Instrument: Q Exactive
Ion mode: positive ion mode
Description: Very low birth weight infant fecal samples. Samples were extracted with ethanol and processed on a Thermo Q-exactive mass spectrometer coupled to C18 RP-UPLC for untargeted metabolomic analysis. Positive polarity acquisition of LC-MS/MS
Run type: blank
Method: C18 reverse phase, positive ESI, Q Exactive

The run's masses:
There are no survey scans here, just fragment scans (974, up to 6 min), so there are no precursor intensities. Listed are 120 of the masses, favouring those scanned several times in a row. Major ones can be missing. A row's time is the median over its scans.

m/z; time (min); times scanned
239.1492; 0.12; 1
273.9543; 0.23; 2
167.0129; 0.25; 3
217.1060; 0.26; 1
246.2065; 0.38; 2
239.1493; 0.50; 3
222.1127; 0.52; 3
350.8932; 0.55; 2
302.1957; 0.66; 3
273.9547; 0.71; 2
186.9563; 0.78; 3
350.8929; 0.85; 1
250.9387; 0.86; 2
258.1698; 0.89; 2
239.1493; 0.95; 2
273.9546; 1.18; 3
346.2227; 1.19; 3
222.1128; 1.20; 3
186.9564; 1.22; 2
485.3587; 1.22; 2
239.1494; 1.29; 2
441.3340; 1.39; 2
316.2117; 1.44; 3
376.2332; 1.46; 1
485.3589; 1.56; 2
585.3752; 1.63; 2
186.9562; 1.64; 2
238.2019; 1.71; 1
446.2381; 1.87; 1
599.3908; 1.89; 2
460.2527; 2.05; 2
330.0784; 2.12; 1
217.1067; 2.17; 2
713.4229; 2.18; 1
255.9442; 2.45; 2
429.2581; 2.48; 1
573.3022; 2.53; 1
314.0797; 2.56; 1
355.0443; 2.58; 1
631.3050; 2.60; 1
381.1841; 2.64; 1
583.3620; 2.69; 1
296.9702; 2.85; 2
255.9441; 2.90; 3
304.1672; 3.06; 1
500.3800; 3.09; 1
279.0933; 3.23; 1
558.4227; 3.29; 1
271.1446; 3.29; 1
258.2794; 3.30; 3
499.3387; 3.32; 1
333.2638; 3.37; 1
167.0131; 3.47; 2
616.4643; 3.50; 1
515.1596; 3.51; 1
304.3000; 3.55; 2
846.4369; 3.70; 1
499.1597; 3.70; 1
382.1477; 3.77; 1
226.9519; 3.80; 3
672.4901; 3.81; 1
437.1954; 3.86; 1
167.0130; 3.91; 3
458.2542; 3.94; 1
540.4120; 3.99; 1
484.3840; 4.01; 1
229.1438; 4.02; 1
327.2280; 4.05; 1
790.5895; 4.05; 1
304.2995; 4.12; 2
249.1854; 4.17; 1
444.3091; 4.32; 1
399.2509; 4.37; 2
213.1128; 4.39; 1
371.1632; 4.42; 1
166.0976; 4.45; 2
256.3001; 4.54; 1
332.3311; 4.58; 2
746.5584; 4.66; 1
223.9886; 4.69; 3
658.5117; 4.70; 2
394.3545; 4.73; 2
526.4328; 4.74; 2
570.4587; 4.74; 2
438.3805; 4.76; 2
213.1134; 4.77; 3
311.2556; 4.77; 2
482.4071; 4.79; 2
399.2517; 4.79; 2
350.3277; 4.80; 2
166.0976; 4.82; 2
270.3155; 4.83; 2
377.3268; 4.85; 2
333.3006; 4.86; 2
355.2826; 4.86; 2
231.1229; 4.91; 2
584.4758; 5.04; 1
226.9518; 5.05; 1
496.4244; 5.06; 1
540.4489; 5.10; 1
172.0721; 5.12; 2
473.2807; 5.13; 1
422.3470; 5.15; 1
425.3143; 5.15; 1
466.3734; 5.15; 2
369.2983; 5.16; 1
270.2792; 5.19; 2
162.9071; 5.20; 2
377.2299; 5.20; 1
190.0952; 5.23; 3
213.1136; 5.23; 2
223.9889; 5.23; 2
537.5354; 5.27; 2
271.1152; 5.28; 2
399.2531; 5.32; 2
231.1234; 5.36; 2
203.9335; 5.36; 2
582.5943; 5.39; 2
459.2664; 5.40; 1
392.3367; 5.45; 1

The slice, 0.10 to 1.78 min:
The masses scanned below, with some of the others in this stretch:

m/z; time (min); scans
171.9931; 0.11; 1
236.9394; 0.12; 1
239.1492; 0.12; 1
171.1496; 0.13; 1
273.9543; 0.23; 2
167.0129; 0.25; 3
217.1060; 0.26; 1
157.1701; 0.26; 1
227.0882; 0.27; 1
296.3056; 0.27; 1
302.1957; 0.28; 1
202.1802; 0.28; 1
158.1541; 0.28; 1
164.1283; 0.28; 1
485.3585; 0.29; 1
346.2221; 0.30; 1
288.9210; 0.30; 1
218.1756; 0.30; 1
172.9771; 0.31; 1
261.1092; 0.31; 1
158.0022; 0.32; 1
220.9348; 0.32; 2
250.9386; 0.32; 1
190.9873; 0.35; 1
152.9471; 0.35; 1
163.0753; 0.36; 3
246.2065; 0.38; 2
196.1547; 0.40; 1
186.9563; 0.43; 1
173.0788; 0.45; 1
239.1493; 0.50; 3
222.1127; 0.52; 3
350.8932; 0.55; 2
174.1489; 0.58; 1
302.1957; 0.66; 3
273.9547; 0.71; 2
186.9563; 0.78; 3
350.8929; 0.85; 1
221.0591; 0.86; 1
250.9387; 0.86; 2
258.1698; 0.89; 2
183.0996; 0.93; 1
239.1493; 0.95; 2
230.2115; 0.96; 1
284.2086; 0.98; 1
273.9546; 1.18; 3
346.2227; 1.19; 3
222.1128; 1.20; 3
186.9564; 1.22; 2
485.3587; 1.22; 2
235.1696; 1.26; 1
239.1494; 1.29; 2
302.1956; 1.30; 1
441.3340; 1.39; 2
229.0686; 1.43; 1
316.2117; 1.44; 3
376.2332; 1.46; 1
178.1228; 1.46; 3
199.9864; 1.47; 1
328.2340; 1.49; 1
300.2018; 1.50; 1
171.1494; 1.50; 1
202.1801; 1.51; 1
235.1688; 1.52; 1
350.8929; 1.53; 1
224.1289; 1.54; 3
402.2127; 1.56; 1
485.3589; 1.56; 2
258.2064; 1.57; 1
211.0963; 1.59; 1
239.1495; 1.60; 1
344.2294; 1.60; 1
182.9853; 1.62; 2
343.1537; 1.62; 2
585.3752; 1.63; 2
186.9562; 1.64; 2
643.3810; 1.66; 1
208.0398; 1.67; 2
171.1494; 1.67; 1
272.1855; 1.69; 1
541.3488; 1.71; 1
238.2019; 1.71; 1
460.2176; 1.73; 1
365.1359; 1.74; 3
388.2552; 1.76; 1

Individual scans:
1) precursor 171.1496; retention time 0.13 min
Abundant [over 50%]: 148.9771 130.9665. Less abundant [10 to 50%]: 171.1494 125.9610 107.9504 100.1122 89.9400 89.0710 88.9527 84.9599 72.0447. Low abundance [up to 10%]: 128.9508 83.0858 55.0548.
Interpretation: Ion formula probably C9H19N2O+. Some main peaks are unassigned, so the spectrum may be mixed.

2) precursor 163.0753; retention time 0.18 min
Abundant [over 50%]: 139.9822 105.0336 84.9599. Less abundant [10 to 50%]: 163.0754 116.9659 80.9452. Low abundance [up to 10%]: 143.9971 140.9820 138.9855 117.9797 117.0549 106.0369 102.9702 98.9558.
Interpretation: Ion formula C10H11O2+; adduct and structure open. Possibly formed in the source. Some main peaks are unassigned, so the spectrum may be mixed.

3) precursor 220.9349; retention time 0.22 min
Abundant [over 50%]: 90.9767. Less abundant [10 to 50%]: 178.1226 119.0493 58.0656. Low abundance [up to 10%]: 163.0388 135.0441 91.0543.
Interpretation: No confident formula. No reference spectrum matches.

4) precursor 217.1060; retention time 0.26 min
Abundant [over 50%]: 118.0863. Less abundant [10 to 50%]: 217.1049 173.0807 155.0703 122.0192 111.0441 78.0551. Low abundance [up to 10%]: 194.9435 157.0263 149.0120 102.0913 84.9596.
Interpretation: Ion formula probably C9H14N4NaO+. This scan alone may not settle the call.

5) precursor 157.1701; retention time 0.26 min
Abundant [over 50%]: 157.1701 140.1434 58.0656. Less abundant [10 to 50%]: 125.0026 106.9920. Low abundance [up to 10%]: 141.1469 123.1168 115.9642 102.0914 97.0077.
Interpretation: [M+H]+ of C9H20N2; a weak lead is 4-Amino-2,2,6,6-tetramethylpyridine, CC1(C)CC(N)CC(C)(C)N1 or something close to it. Estimated probability 0.57.
Annotated peaks: 58.0656 = C3H8N+ loss of C6H13N; 140.1434 = C9H18N+ loss of NH3; 157.1701 = C9H21N2+ precursor
Possible structures for C9H20N2 [M+H]+ (probability): 4-Amino-2,2,6,6-tetramethylpyridine, CC1(C)CC(N)CC(C)(C)N1: 0.48; something else: 0.52

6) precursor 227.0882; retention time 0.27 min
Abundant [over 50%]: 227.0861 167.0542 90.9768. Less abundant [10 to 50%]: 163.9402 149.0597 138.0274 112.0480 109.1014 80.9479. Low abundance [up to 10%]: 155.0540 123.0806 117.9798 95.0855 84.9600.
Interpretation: Reads as metal adduct ion. Estimated probability 0.87.

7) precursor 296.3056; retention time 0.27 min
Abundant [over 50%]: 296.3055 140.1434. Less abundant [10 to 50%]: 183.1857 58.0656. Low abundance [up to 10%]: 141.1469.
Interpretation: Ion formula probably C18H38N3+. Estimated probability 0.68.
Annotated peaks: 58.0656 = C3H8N+; 140.1434 = C9H18N+; 183.1857 = C11H23N2+; 296.3055 = C18H38N3+ precursor

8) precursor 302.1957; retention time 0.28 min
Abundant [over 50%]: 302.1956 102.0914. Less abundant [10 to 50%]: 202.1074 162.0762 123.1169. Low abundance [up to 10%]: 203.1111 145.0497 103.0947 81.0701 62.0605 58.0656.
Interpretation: [M+H]+ of C15H27NO5; a weak lead is CC1(C)CC(OC(=O)CCC(=O)O)CC(C)(C)N1CCO or something close to it. Estimated probability 0.51.
Annotated peaks: 58.0656 = C3H8N+; 62.0605 = C2H8NO+; 81.0701 = C6H9+; 102.0914 = C5H12NO+; 123.1169 = C9H15+; 145.0497 = C6H9O4+; 162.0762 = C6H12NO4+; 202.1074 = C9H16NO4+; 302.1956 = C15H28NO5+ precursor

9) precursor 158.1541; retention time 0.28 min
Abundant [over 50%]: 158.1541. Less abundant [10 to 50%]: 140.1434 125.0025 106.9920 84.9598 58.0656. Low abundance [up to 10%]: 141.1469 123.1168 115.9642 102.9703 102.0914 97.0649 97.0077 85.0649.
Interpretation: Tentatively 2,2,6,6-Tetramethyl-4-piperidinol, CC1(C)CC(O)CC(C)(C)N1 (C9H19NO, [M+H]+). Estimated probability 0.56.
Annotated peaks: 58.0656 = C3H8N+; 85.0649 = C5H9O+ loss of C4H11N; 102.0914 = C5H12NO+ loss of C4H8; 123.1168 = C9H15+ loss of H2O + NH3; 140.1434 = C9H18N+ loss of H2O; 158.1541 = C9H20NO+ precursor
Possible structures for C9H19NO [M+H]+ (probability): 2,2,6,6-Tetramethyl-4-piperidinol, CC1(C)CC(O)CC(C)(C)N1: 0.56; something else: 0.44

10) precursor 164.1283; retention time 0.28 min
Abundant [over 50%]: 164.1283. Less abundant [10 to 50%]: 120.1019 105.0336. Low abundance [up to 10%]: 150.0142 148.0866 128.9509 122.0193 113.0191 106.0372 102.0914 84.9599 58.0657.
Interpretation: Ion formula C7H18NO3+; adduct and structure open.

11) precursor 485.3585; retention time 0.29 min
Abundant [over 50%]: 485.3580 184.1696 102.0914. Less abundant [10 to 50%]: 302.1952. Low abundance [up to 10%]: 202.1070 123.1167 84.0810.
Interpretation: [M+H]+ of C26H48N2O6; a weak lead is CC1(C)CC(OC(=O)CCC(=O)OC2CC(C)(C)N(CCO)C(C)(C)C2)CC(C)(C)N1CCO or something close to it. Estimated probability 0.52.
Annotated peaks: 84.0810 = C5H10N+; 102.0914 = C5H12NO+; 123.1167 = C9H15+; 184.1696 = C11H22NO+; 202.1070 = C9H16NO4+; 302.1952 = C15H28NO5+; 485.3580 = C26H49N2O6+ precursor
Possible structures for C26H48N2O6 [M+H]+ (probability): CC1(C)CC(OC(=O)CCC(=O)OC2CC(C)(C)N(CCO)C(C)(C)C2)CC(C)(C)N1CCO: 0.30; CCON1C(C)(C)CC(OC(=O)CCC(=O)OC2CC(C)(C)N(OCC)C(C)(C)C2)CC1(C)C: 0.05; something else: 0.65

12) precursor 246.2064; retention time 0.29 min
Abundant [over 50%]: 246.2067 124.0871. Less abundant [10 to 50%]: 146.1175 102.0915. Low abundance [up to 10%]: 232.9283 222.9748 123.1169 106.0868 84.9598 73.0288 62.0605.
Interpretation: Ion formula C13H28NO3+; adduct and structure open. This scan alone may not settle the call.

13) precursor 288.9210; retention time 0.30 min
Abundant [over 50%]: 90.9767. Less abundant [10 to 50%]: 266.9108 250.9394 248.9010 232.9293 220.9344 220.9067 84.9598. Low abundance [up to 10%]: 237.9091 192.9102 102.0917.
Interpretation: Reads as inorganic or metal-containing ion. Estimated probability 0.80.

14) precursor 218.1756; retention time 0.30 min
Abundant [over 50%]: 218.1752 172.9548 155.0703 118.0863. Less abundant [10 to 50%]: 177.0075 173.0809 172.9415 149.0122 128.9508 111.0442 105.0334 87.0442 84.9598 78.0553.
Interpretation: Ion formula probably C11H24NO3+.

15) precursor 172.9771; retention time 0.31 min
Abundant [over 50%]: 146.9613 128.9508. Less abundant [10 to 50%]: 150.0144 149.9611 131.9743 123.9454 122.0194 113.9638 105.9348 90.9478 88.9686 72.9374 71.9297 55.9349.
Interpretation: Reads as inorganic or metal-containing ion. Estimated probability 0.80.

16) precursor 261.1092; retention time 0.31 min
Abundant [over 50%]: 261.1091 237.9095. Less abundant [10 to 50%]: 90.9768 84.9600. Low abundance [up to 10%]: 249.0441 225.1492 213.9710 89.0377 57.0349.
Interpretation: Ion formula C13H18NaO4+; adduct and structure open. This ion alone may not settle the call.

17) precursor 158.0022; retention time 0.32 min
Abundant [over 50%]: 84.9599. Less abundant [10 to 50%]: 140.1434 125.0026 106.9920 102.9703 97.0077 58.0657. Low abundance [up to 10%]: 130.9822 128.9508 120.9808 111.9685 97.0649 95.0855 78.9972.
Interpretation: Likely calcium adduct ion: CaC6H4N3+. Estimated probability 0.67.

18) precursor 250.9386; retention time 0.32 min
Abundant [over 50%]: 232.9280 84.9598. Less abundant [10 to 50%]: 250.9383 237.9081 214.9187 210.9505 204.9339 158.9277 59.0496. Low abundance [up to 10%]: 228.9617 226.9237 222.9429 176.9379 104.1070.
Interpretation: Reads as inorganic or metal-containing ion. Estimated probability 0.80.

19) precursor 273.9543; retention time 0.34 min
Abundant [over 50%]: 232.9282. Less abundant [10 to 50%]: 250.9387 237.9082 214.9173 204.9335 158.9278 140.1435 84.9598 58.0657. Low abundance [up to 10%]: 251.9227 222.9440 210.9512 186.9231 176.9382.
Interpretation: Reads as inorganic or metal-containing ion. Estimated probability 0.80.

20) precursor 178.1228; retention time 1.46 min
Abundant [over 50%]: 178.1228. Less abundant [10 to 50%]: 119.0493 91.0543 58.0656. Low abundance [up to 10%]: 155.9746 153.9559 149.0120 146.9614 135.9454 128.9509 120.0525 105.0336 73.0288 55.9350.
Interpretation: Likely trimethyl(phenacyl)azanium, C[N+](C)(C)CC(=O)c1ccccc1 (C11H16NO, [M]+). Estimated probability 0.77.
Annotated peaks: 58.0656 = C3H8N+ dimethyliminium; 91.0543 = C7H7+ loss of C4H9NO; 105.0336 = C7H5O+ benzoyl; 119.0493 = C8H7O+ from *CC(=O)c1ccccc1; 178.1228 = C11H16NO+ precursor
Possible structures for C11H16NO [M]+ (probability): trimethyl(phenacyl)azanium, C[N+](C)(C)CC(=O)c1ccccc1: 0.77; something else: 0.23

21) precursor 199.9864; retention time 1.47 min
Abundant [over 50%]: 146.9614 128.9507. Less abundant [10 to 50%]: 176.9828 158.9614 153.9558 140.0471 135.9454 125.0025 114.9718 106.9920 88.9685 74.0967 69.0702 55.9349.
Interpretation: Reads as inorganic or metal-containing ion. Estimated probability 0.80.

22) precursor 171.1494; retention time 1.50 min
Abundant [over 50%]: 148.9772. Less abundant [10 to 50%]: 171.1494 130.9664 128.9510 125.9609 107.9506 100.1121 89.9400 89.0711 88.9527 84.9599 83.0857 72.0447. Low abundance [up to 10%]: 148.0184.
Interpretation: Ion formula probably C9H19N2O+. Some main peaks are unassigned, so the spectrum may be mixed.

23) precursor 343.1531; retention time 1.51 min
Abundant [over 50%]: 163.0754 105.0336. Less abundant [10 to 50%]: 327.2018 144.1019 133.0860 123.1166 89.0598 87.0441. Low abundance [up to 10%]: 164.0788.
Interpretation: Tentatively Di(propylene glycol) dibenzoate, CC(COCC(C)OC(=O)c1ccccc1)OC(=O)c1ccccc1 (C20H22O5, [M+H]+). Estimated probability 0.56.
Annotated peaks: 87.0441 = C4H7O2+; 105.0336 = C7H5O+; 123.1166 = C9H15+; 163.0754 = C10H11O2+
Possible structures for C20H22O5 [M+H]+ (probability): Di(propylene glycol) dibenzoate, CC(COCC(C)OC(=O)c1ccccc1)OC(=O)c1ccccc1: 0.56; 2-(2-benzoyloxypropoxy)propyl benzoate, CC(COC(=O)c1ccccc1)OCC(C)OC(=O)c1ccccc1: 0.15; 3-(3-benzoyloxypropoxy)propyl benzoate, O=C(OCCCOCCCOC(=O)c1ccccc1)c1ccccc1: 0.05; something else: 0.24

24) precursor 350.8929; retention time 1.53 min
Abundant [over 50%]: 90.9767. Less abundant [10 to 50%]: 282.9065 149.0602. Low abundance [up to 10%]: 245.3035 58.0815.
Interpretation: Reads as inorganic or metal-containing ion. This scan alone may not settle the call. Estimated probability 0.78.

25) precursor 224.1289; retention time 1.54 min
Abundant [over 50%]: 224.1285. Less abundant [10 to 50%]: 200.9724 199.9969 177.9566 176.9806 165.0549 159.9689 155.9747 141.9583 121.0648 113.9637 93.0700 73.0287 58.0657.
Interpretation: Ion formula probably C12H18NO3+. This scan alone may not settle the call.

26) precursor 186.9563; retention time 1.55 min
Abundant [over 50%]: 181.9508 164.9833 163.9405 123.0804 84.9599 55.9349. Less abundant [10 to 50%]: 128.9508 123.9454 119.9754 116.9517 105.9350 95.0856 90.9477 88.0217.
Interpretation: Reads as inorganic or metal-containing ion. Estimated probability 0.80.

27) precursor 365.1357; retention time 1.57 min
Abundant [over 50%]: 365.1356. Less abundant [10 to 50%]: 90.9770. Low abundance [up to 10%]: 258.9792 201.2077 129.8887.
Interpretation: Ion formula C20H22NaO5+; adduct and structure open. This ion alone may not settle the call.

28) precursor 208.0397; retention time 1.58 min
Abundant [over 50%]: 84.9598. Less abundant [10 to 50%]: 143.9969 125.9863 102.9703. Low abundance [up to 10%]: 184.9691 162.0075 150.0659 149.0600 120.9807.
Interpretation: Likely calcium adduct ion: CaC7H10N3O2+. Estimated probability 0.80.

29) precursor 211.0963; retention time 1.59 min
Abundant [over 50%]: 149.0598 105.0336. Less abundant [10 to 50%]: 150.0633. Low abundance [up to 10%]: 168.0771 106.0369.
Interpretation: Tentatively 2-(2-Hydroxyethoxy)ethyl benzoate, O=C(OCCOCCO)c1ccccc1 (C11H14O4, [M+H]+). Estimated probability 0.62.
Annotated peaks: 105.0336 = C7H5O+; 149.0598 = C9H9O2+ loss of C2H6O2
Possible structures for C11H14O4 [M+H]+ (probability): 2-(2-Hydroxyethoxy)ethyl benzoate, O=C(OCCOCCO)c1ccccc1: 0.62; something else: 0.38

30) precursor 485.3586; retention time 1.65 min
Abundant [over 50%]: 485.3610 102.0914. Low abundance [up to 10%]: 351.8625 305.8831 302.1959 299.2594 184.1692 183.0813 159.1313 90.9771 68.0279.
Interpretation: Tentatively CC1(C)CC(OC(=O)CCC(=O)OC2CC(C)(C)N(CCO)C(C)(C)C2)CC(C)(C)N1CCO (C26H48N2O6, [M+H]+). Estimated probability 0.69.
Annotated peaks: 102.0914 = C5H12NO+; 183.0813 = C13H11O+; 184.1692 = C11H22NO+; 299.2594 = C18H35O3+; 302.1959 = C15H28NO5+; 485.3610 = C26H49N2O6+ precursor
Possible structures for C26H48N2O6 [M+H]+ (probability): CC1(C)CC(OC(=O)CCC(=O)OC2CC(C)(C)N(CCO)C(C)(C)C2)CC(C)(C)N1CCO: 0.69; CCON1C(C)(C)CC(OC(=O)CCC(=O)OC2CC(C)(C)N(OCC)C(C)(C)C2)CC1(C)C: 0.04; something else: 0.27

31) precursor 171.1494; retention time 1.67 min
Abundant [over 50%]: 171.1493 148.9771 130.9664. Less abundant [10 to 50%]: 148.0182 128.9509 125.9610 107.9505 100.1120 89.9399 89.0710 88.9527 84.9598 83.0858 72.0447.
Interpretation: Ion C9H19N2O+, likely [M+H]+ of C9H18N2O; structure open. Some main peaks are unassigned, so the spectrum may be mixed.

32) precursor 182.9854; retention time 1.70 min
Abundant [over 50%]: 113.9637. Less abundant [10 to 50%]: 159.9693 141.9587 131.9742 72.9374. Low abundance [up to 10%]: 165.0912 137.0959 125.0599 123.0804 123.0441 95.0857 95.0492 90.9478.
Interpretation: Reads as inorganic or metal-containing ion. Estimated probability 0.80.

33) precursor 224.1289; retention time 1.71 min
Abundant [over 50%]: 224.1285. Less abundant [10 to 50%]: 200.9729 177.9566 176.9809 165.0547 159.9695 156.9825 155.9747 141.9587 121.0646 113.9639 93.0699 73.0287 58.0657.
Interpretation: Ion formula probably C12H18NO3+.

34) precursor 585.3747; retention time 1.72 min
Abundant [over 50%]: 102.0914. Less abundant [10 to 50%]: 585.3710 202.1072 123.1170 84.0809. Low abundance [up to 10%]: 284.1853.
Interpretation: Ion formula probably C30H53N2O9+. Estimated probability 0.69.
Annotated peaks: 84.0809 = C5H10N+; 102.0914 = C5H12NO+; 123.1170 = C9H15+; 202.1072 = C9H16NO4+; 284.1853 = C15H26NO4+; 585.3710 = C30H53N2O9+ precursor
Possible structures for C30H52N2O9 [M+H]+ (probability): CC1(C)CC(OC(=O)CCC(=O)OC2CC(C)(C)N(CCOC(=O)CCC(=O)O)C(C)(C)C2)CC(C)(C)N1CCO (in silico): 0.10; something else: 0.90

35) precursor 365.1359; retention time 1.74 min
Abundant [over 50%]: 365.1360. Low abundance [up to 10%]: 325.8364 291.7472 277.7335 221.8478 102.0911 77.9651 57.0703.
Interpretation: Ion formula probably C20H22NaO5+. This ion alone may not settle the call.

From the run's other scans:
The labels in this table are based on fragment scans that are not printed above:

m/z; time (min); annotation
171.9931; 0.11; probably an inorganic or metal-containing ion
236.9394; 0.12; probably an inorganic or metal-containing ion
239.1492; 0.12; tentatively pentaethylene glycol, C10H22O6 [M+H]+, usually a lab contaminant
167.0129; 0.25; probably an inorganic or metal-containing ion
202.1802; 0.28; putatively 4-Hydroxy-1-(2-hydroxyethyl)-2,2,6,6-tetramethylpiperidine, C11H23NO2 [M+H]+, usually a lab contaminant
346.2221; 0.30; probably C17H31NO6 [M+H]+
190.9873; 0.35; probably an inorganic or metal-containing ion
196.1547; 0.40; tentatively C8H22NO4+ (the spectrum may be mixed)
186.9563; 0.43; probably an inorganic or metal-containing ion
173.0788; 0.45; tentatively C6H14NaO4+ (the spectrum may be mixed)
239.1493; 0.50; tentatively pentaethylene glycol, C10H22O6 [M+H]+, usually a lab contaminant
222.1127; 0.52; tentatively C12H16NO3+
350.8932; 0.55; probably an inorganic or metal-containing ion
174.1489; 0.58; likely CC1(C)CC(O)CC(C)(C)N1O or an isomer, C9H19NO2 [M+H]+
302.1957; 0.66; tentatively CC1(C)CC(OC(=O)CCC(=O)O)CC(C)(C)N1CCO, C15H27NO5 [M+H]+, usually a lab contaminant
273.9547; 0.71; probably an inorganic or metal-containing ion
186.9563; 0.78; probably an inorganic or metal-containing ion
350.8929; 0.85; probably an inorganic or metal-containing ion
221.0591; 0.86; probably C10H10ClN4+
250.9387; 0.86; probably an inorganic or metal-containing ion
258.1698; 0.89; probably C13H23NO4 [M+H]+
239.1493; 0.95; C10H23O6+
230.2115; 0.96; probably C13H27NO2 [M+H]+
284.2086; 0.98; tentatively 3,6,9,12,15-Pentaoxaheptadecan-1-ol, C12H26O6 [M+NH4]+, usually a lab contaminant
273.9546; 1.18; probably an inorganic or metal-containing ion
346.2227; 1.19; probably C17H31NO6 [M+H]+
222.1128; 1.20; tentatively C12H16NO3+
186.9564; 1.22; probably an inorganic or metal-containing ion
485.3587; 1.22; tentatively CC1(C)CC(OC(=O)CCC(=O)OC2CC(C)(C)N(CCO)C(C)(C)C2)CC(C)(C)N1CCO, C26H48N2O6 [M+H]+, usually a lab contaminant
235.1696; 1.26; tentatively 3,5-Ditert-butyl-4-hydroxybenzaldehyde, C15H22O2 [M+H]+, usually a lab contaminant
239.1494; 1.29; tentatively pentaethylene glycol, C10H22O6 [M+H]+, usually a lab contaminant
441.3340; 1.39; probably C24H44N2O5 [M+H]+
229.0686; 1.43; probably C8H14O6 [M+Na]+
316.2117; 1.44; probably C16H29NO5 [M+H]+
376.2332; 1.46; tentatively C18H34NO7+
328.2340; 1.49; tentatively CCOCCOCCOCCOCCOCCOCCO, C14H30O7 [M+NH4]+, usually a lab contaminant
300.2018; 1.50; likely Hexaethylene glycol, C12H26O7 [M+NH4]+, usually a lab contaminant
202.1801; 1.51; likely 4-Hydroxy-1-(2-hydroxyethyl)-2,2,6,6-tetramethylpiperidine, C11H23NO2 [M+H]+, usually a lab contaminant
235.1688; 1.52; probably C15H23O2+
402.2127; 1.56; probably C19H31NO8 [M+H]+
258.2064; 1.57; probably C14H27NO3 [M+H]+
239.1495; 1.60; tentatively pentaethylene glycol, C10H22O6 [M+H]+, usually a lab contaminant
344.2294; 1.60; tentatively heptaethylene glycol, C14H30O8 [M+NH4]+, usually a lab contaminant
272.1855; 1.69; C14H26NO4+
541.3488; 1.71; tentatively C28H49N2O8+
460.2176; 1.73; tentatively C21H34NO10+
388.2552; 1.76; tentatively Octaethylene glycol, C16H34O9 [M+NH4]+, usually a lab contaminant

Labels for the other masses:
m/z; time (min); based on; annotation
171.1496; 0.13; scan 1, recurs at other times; tentatively C9H19N2O+ (the spectrum may be mixed) (perhaps background, or a peak's tail)
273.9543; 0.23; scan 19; probably an inorganic or metal-containing ion
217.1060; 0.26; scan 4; tentatively C9H14N4NaO+
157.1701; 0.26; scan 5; tentatively 4-Amino-2,2,6,6-tetramethylpyridine or an isomer, C9H20N2 [M+H]+, usually a lab contaminant
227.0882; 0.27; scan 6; probably a metal adduct ion
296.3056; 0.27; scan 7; tentatively C18H38N3+
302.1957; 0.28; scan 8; tentatively CC1(C)CC(OC(=O)CCC(=O)O)CC(C)(C)N1CCO or an isomer, C15H27NO5 [M+H]+, usually a lab contaminant
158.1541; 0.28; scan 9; tentatively 2,2,6,6-Tetramethyl-4-piperidinol, C9H19NO [M+H]+, usually a lab contaminant
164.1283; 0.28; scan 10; probably C7H18NO3+
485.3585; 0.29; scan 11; tentatively CC1(C)CC(OC(=O)CCC(=O)OC2CC(C)(C)N(CCO)C(C)(C)C2)CC(C)(C)N1CCO or an isomer, C26H48N2O6 [M+H]+, usually a lab contaminant
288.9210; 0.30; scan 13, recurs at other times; probably an inorganic or metal-containing ion (perhaps background, or a peak's tail)
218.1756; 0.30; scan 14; tentatively C11H24NO3+
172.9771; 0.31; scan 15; probably an inorganic or metal-containing ion
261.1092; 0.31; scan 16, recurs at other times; probably C13H18NaO4+ (perhaps background, or a peak's tail)
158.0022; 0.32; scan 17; probably a calcium adduct ion
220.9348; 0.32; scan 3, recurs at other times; unassigned (perhaps background, or a peak's tail)
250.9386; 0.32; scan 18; probably an inorganic or metal-containing ion
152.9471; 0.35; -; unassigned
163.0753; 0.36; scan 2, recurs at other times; probably C10H11O2+ (the spectrum may be mixed) (perhaps background, or a peak's tail)
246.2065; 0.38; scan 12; probably C13H28NO3+
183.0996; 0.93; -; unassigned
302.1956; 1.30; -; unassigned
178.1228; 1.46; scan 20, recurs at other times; likely trimethyl(phenacyl)azanium, C11H16NO [M]+ (perhaps background, or a peak's tail)
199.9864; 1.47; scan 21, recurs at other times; probably an inorganic or metal-containing ion (perhaps background, or a peak's tail)
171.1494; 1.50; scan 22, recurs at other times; tentatively C9H19N2O+ (the spectrum may be mixed) (perhaps background, or a peak's tail)
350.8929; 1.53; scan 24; probably an inorganic or metal-containing ion
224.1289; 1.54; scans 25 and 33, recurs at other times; tentatively C12H18NO3+ (perhaps background, or a peak's tail)
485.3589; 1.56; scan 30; tentatively CC1(C)CC(OC(=O)CCC(=O)OC2CC(C)(C)N(CCO)C(C)(C)C2)CC(C)(C)N1CCO, C26H48N2O6 [M+H]+, usually a lab contaminant
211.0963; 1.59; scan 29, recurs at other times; tentatively 2-(2-Hydroxyethoxy)ethyl benzoate, C11H14O4 [M+H]+, usually a lab contaminant (perhaps background, or a peak's tail)
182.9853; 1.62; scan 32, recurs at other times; probably an inorganic or metal-containing ion (perhaps background, or a peak's tail)
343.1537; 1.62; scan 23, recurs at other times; tentatively Di(propylene glycol) dibenzoate, C20H22O5 [M+H]+, usually a lab contaminant (perhaps background, or a peak's tail)
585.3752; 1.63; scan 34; tentatively C30H53N2O9+
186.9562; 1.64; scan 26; probably an inorganic or metal-containing ion
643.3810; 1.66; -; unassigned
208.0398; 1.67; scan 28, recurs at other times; probably a calcium adduct ion (perhaps background, or a peak's tail)
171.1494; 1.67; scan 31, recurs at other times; probably C9H18N2O [M+H]+ (the spectrum may be mixed) (perhaps background, or a peak's tail)
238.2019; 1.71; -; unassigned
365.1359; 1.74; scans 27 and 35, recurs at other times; probably C20H22NaO5+ (perhaps background, or a peak's tail)